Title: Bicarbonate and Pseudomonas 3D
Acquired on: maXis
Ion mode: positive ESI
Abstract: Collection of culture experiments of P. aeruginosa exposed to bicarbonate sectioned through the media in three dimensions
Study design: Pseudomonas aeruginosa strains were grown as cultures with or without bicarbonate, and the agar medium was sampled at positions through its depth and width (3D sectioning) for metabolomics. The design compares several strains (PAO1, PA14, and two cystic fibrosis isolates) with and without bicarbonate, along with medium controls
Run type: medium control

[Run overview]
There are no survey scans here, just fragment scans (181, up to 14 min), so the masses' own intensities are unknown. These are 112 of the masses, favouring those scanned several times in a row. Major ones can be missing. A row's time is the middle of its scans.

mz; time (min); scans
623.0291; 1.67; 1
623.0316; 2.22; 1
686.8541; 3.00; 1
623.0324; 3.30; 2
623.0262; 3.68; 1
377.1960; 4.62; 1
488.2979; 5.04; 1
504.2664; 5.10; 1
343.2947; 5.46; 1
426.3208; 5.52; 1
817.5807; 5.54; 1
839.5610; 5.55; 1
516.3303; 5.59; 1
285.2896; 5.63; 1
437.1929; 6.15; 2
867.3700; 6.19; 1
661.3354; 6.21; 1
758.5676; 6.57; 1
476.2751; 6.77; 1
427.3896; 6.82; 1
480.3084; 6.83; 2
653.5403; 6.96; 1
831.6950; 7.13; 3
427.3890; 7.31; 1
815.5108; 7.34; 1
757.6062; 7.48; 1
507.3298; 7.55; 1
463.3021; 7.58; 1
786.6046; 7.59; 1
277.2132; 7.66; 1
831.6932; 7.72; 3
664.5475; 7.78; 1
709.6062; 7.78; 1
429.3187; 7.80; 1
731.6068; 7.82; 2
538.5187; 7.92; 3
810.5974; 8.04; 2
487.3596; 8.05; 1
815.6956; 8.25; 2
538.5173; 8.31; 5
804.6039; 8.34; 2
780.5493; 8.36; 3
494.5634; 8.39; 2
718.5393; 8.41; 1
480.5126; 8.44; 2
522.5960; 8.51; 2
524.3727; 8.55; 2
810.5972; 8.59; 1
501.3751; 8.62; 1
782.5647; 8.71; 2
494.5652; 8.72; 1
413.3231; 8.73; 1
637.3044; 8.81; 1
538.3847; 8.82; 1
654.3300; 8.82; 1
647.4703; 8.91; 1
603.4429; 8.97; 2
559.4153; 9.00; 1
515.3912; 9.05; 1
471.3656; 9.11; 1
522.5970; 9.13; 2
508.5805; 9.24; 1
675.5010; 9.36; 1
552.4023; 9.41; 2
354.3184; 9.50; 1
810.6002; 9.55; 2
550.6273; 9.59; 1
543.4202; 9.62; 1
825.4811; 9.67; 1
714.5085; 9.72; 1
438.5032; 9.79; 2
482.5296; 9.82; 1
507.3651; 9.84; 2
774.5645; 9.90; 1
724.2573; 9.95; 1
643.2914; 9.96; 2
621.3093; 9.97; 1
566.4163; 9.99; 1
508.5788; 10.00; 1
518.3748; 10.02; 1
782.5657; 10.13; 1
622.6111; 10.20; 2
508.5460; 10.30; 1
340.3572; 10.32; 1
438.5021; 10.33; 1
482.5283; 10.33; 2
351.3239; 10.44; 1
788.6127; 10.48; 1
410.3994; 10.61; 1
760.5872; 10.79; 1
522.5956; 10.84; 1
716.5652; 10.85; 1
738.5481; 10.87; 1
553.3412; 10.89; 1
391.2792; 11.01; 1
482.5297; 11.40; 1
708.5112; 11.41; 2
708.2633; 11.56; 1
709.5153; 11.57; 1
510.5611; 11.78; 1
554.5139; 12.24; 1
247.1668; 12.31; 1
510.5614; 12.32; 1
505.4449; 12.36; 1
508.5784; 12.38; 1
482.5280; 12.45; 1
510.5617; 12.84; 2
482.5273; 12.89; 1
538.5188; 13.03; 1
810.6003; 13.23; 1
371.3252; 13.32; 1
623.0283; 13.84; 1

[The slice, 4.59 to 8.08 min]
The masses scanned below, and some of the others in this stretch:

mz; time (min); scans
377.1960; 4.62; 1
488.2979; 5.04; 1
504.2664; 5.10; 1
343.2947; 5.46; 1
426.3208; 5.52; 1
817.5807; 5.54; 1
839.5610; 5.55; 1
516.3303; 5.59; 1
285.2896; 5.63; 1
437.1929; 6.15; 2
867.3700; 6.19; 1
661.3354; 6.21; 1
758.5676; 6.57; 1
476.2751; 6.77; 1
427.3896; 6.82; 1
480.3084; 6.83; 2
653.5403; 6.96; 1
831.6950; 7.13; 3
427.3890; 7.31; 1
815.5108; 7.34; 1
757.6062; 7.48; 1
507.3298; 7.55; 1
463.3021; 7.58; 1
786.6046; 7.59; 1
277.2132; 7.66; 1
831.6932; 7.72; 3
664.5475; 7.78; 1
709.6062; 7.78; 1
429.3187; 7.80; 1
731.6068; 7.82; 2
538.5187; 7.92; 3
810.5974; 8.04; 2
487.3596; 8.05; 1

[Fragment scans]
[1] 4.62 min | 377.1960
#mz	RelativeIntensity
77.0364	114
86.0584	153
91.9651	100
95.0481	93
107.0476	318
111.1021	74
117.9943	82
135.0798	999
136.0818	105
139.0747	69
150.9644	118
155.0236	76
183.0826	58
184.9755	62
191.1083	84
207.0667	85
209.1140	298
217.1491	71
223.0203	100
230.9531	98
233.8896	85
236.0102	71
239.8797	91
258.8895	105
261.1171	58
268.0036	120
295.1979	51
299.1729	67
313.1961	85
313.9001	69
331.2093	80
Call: [M+H]+ of C21H28O6, probably Bisphenol A bis(2,3-dihydroxypropyl) ether, CC(C)(c1ccc(OCC(O)CO)cc1)c1ccc(OCC(O)CO)cc1. Some main peaks are unassigned, so the spectrum may be mixed.

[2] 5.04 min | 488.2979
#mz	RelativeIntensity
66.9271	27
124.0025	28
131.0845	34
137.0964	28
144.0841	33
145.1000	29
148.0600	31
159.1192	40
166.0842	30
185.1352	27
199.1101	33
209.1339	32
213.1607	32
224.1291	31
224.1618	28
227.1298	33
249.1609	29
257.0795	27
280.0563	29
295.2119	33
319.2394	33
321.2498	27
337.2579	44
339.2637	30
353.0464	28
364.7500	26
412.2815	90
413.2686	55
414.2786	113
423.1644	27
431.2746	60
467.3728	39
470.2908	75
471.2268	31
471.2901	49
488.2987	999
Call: Likely formula C26H43NO6 ([M+Na]+, ion C26H43NNaO6+).
Annotated peaks:
488.2987 C26H43NNaO6+ precursor
431.2746 C24H40NaO5+ loss of C2H3NO
414.2786 C26H38O4+•
339.2637 C22H36NaO+
337.2579 C17H37O6+
295.2119 C14H31O6+
227.1298 C15H17NO+•
224.1618 C11H23NNaO2+
224.1291 C12H18NO3+
166.0842 C7H13NNaO2+
148.0600 C5H10NO4+
145.1000 C11H13+
137.0964 C9H13O+
131.0845 C10H11+
Structure candidates for C26H43NO6 [M+Na]+, most likely first:
glycohyocholic acid, CC(CCC(=O)NCC(=O)O)C1CCC2C3C(O)C(O)C4CC(O)CCC4(C)C3CCC12C: 6%
CC(CCC(=O)NCC(=O)O)C1CCC2C3(O)CCC4CC(O)CCC4(C)C3CC(O)C12C: 4%
glycocholic acid, CC(CCC(=O)NCC(=O)O)C1CCC2C3C(O)CC4CC(O)CCC4(C)C3CC(O)C12C: 4%
CC(CCC(=O)NCC(=O)O)C1CCC2C3CC(O)C4(O)CC(O)CCC4(C)C3CCC12C: 3%
something else: 83%

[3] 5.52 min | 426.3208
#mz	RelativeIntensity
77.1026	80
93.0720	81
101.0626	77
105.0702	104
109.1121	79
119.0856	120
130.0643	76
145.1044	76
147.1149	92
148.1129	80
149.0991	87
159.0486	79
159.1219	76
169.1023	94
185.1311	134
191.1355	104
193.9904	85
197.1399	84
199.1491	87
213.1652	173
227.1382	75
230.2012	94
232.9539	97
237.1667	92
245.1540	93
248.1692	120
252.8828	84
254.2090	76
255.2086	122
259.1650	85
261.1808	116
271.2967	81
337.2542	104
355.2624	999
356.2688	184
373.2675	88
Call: Likely cholic acid, CC(CCC(=O)O)C1CCC2C3C(O)CC4CC(O)CCC4(C)C3CC(O)C12C or a close isomer (C24H40O5, [M+NH4]+).
Annotated peaks:
356.2688 C24H36O2+•
355.2624 C24H35O2+
337.2542 C24H33O+
199.1491 C15H19+
185.1311 C14H17+
119.0856 C9H11+
105.0702 C8H9+
Structure candidates for C24H40O5 [M+NH4]+, most likely first:
cholic acid, CC(CCC(=O)O)C1CCC2C3C(O)CC4CC(O)CCC4(C)C3CC(O)C12C: 24%
Muricholic acid, CC(CCC(=O)O)C1CCC2C3C(O)C(O)C4CC(O)CCC4(C)C3CCC12C: 13%
avicholic acid, CC(CCC(=O)O)C1C(O)CC2C3C(O)CC4CC(O)CCC4(C)C3CCC21C: 6%
1beta,3alpha,7alpha-Trihydroxy-5beta-cholan-24-oic Acid, CC(CCC(=O)O)C1CCC2C3C(O)CC4CC(O)CC(O)C4(C)C3CCC12C: 5%
CC(CCC(=O)O)C1CC(O)C2C3CCC4CC(O)CCC4(C)C3C(O)CC12C: 3%
something else: 49%

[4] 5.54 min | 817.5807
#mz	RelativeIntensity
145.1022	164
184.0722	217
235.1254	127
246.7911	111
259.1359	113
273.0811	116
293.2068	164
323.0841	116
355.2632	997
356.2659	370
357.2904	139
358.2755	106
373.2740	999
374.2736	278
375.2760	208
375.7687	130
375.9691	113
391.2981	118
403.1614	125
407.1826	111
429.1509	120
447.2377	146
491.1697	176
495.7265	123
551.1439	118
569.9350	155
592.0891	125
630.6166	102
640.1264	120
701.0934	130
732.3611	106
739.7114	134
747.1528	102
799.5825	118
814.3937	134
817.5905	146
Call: Elutes with scan 3, and the two masses fit one molecule, C24H40O5, as [M+NH4]+ there and [2M+H]+ here. That would make the ion C48H81O10+.

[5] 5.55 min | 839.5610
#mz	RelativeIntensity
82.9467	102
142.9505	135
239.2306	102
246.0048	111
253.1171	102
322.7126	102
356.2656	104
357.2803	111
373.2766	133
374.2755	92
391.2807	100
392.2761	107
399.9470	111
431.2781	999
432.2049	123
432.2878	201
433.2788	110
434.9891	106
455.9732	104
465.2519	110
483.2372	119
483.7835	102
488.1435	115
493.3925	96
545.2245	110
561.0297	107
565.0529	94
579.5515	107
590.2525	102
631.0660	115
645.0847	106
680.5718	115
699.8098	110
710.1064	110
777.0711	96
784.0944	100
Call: Elutes with scan 3, and together they fit one molecule, C24H40O5, as [M+NH4]+ there and [2M+Na]+ here. So this ion is probably C48H80NaO10+.

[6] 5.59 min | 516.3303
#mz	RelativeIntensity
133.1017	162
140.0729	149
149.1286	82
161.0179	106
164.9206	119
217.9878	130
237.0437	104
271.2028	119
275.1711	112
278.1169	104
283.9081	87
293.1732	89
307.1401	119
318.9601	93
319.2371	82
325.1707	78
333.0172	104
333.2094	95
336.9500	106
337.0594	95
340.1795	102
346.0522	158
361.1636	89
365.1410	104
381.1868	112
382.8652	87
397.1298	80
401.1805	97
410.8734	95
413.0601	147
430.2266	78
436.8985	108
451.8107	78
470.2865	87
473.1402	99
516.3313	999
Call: Ion formula C28H47NNaO6+; adduct and structure open. Another ion of the same compound would help confirm this.

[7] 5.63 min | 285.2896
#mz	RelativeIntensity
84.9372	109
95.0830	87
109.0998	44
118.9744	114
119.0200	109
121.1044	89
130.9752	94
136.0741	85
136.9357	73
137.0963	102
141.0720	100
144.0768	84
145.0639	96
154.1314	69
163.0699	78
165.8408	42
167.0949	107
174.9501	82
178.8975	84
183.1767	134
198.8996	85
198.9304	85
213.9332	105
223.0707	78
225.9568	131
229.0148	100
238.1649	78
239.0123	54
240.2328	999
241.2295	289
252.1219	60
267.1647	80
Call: Likely formula C17H36N2O ([M+H]+, ion C17H37N2O+).
Annotated peaks:
240.2328 C15H30NO+ loss of C2H7N
137.0963 C9H13O+
109.0998 C8H13+
Structure candidates for C17H36N2O [M+H]+, most likely first:
N-[3-(Dimethylamino)propyl]dodecanamide, CCCCCCCCCCCC(=O)NCCCN(C)C: 13%
N-[2-(dimethylamino)ethyl]tridecanamide, CCCCCCCCCCCCC(=O)NCCN(C)C: 5%
something else: 82%

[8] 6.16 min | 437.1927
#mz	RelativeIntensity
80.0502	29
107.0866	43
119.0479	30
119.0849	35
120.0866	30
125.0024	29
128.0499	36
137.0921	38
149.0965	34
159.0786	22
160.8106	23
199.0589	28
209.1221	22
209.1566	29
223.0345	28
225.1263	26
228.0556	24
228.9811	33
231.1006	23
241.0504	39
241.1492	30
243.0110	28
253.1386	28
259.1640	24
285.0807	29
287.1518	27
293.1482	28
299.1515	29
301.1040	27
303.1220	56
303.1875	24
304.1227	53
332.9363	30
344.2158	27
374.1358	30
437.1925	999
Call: Tentative composition C24H30NaO6+. A better scan would help confirm this.

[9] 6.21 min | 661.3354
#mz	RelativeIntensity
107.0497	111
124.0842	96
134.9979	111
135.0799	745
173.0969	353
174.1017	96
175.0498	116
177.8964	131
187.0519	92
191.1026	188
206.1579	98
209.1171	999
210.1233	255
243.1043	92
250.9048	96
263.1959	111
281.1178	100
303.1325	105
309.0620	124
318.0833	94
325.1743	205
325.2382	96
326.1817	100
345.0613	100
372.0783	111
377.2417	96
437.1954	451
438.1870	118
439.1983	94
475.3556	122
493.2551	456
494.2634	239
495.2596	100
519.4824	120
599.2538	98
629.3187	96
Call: Tentative composition C39H49O9+.
Annotated peaks:
493.2551 C30H37O6+
438.1870 C22H30O9+•
437.1954 C26H29O6+
345.0613 C17H13O8+
325.2382 C19H33O4+
309.0620 C14H13O8+
281.1178 C18H17O3+
209.1171 C12H17O3+
173.0969 C12H13O+
135.0799 C9H11O+
107.0497 C7H7O+
Structure candidates for C39H48O9 [M+H]+, most likely first:
CC(C)(c1ccc(OCC(O)CO)cc1)c1ccc(OCC(O)COc2ccc(C(C)(C)c3ccc(OCC(O)CO)cc3)cc2)cc1: 38%
COC(O)COc1ccc(C(C)(C)c2ccc(OCC(O)COc3ccc(C(C)(C)c4ccc(OCC(O)OC)cc4)cc3)cc2)cc1: 6%
something else: 56%

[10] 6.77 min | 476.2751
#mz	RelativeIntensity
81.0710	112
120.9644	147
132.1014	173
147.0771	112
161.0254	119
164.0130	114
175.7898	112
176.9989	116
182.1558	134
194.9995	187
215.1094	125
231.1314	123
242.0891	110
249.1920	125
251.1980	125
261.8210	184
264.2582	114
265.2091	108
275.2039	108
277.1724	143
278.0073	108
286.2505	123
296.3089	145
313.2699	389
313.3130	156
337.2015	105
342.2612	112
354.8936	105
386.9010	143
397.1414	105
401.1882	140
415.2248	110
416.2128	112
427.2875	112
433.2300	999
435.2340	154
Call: Likely the lipid LPE 16:0 (C21H44NO7P, [M+Na]+).

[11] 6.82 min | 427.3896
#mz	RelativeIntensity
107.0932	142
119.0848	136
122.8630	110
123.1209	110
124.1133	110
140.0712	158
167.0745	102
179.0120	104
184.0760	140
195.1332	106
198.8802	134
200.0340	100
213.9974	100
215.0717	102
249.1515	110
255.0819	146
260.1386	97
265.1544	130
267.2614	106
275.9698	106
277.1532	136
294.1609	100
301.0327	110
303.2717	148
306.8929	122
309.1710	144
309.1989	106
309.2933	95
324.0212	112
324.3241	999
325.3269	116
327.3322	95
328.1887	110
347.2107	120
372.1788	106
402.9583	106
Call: Tentative composition C25H51N2O3+. Some main peaks are unassigned, so the spectrum may be mixed.

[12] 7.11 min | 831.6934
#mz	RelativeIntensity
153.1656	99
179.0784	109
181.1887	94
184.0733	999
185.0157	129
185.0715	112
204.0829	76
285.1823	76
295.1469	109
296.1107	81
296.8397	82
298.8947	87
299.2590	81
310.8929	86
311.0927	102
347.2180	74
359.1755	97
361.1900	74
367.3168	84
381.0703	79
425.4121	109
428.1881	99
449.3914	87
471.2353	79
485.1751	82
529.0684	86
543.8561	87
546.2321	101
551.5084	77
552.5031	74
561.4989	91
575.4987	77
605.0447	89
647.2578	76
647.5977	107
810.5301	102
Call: Tentatively the lipid SM 42:0;O4 (C47H97N2O8P, [M+H-H2O]+).
Annotated peaks:
647.5977 C42H79O4+
561.4989 C33H70O4P+
184.0733 C5H15NO4P+

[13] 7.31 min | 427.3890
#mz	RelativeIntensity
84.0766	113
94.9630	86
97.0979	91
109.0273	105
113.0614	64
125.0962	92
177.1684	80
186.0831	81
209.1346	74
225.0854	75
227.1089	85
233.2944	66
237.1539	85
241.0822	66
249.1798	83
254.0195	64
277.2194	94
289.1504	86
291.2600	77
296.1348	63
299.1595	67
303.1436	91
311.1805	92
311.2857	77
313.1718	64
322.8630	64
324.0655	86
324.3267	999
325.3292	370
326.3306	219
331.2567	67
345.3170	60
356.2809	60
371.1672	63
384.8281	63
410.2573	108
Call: Tentative composition C25H51N2O3+.
Annotated peaks:
345.3170 C24H41O+
324.3267 C21H42NO+
125.0962 C8H13O+
109.0273 C6H5O2+
Structure candidates for C25H50N2O3 [M+H]+, most likely first:
carboxymethyl-dimethyl-[3-(octadecanoylamino)propyl]azanium, CCCCCCCCCCCCCCCCCC(=O)NCCC[N+](C)(C)CC(=O)[O-]: 31%
CC(C)CCCCCCCCCCCCCCC(=O)NCCC[N+](C)(C)CC(=O)[O-]: 6%
something else: 63%

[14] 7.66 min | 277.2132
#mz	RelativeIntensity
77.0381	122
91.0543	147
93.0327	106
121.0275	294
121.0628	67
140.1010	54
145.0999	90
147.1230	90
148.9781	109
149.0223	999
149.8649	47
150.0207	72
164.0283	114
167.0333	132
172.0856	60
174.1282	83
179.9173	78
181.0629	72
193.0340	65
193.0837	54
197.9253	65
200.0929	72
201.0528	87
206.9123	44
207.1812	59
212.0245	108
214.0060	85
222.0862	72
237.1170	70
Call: Low-mass fragments fit 77.0381 C6H5+. Formula: undetermined. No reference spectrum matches.

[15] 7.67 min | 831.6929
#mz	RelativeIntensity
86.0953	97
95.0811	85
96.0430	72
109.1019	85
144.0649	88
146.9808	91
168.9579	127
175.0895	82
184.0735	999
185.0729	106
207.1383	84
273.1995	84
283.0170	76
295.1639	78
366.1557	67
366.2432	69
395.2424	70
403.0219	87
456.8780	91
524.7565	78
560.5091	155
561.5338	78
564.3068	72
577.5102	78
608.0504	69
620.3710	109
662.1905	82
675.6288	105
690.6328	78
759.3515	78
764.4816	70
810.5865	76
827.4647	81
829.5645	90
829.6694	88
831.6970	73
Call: Tentative composition C47H96N2O7P+.
Annotated peaks:
831.6970 C47H96N2O7P+ precursor
366.2432 C24H32NO2+
295.1639 C15H23N2O4+
207.1383 C13H19O2+
184.0735 C5H15NO4P+
144.0649 C6H10NO3+
109.1019 C8H13+
96.0430 C5H6NO+
86.0953 C5H12N+

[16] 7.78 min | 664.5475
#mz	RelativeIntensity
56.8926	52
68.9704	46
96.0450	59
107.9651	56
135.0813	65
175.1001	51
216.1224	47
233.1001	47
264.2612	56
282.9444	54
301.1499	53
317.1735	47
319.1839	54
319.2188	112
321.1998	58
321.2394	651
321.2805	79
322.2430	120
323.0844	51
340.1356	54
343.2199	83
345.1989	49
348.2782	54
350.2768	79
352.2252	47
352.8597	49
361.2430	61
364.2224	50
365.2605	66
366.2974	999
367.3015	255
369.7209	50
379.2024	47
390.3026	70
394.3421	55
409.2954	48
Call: Tentative composition C40H74NO6+. A better scan would help confirm this.
Annotated peaks:
409.2954 C24H41O5+
390.3026 C24H40NO3+
366.2974 C22H40NO3+
352.2252 C23H30NO2+
321.2805 C21H37O2+
321.2394 C20H33O3+
317.1735 C19H25O4+
233.1001 C10H17O6+
216.1224 C10H18NO4+
135.0813 C9H11O+
96.0450 C5H6NO+

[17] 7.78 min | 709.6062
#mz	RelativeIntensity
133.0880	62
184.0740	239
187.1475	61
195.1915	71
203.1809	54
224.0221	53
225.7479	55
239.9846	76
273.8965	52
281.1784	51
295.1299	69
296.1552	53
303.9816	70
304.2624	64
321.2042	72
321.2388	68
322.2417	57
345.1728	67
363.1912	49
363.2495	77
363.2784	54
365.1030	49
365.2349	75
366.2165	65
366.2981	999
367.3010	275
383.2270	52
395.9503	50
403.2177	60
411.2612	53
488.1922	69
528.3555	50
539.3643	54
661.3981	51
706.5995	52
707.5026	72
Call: Tentative composition C40H82N2NaO6+. Another ion of the same compound would help confirm this.
Annotated peaks:
187.1475 C14H19+

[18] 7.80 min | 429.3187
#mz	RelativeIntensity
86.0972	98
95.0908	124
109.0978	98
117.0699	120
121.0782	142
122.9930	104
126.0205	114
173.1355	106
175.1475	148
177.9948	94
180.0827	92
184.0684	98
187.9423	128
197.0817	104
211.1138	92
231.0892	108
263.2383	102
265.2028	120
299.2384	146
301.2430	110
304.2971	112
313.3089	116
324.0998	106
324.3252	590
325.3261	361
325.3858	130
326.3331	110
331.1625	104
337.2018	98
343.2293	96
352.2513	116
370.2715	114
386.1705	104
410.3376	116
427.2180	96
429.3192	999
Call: Low-mass fragments fit 117.0699 C9H9+, 86.0972 C5H12N+. Possible markers: 86.0972 (leucine or isoleucine immonium). Formula: undetermined. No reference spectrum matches.

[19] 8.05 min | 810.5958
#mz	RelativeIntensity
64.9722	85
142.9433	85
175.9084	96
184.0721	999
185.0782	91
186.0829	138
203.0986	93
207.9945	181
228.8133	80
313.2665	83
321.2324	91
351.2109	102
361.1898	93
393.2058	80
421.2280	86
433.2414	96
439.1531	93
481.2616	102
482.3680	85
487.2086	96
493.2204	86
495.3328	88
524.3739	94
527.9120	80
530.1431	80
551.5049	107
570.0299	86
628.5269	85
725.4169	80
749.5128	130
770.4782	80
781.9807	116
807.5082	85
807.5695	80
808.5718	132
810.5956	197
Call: Likely the lipid PC 38:4 (C46H84NO8P, [M+H]+).
Annotated peaks:
810.5956 C46H85NO8P+ precursor
628.5269 C40H70NO4+
551.5049 C35H67O4+
524.3739 C26H55NO7P+
481.2616 C25H40NO6P+•
361.1898 C21H30O3P+
351.2109 C27H27+
184.0721 C5H15NO4P+

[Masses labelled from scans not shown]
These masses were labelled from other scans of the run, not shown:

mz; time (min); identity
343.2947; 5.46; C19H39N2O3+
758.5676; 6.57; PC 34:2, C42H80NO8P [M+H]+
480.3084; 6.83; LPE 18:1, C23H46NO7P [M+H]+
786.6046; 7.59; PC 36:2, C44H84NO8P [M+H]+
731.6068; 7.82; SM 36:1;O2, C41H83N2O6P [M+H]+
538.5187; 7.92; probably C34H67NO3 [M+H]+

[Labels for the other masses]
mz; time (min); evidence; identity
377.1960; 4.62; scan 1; likely Bisphenol A bis(2,3-dihydroxypropyl) ether, C21H28O6 [M+H]+ (the spectrum may be mixed), usually a lab contaminant
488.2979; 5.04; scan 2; probably C26H43NO6 [M+Na]+
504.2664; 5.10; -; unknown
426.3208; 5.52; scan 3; likely cholic acid or an isomer, C24H40O5 [M+NH4]+
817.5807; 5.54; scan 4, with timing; probably [2M+H]+ of the molecule that gives 426.3208 (likely cholic acid or an isomer)
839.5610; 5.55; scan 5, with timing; probably [2M+Na]+ of the molecule that gives 426.3208 (likely cholic acid or an isomer)
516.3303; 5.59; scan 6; probably C28H47NNaO6+
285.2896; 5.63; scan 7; probably C17H36N2O [M+H]+
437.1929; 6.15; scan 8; tentatively C24H30NaO6+
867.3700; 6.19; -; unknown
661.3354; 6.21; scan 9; tentatively C39H49O9+
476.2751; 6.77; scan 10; likely LPE 16:0, C21H44NO7P [M+Na]+
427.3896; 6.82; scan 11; tentatively C25H51N2O3+ (the spectrum may be mixed)
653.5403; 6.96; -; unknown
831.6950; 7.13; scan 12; tentatively SM 42:0;O4, C47H97N2O8P [M+H-H2O]+
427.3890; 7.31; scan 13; tentatively C25H51N2O3+
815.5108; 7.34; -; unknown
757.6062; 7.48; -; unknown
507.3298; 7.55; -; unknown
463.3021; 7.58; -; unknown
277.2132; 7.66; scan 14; unknown
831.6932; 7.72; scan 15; tentatively C47H96N2O7P+
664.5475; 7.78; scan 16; tentatively C40H74NO6+
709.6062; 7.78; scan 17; tentatively C40H82N2NaO6+
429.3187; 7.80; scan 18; unknown
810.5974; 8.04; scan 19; likely PC 38:4, C46H84NO8P [M+H]+
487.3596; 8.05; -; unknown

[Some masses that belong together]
- At 5.52 min, 3 masses probably come from one molecule, likely cholic acid or an isomer (C24H40O5): 426.3208 [M+NH4]+, 817.5807 [2M+H]+ and 839.5610 [2M+Na]+.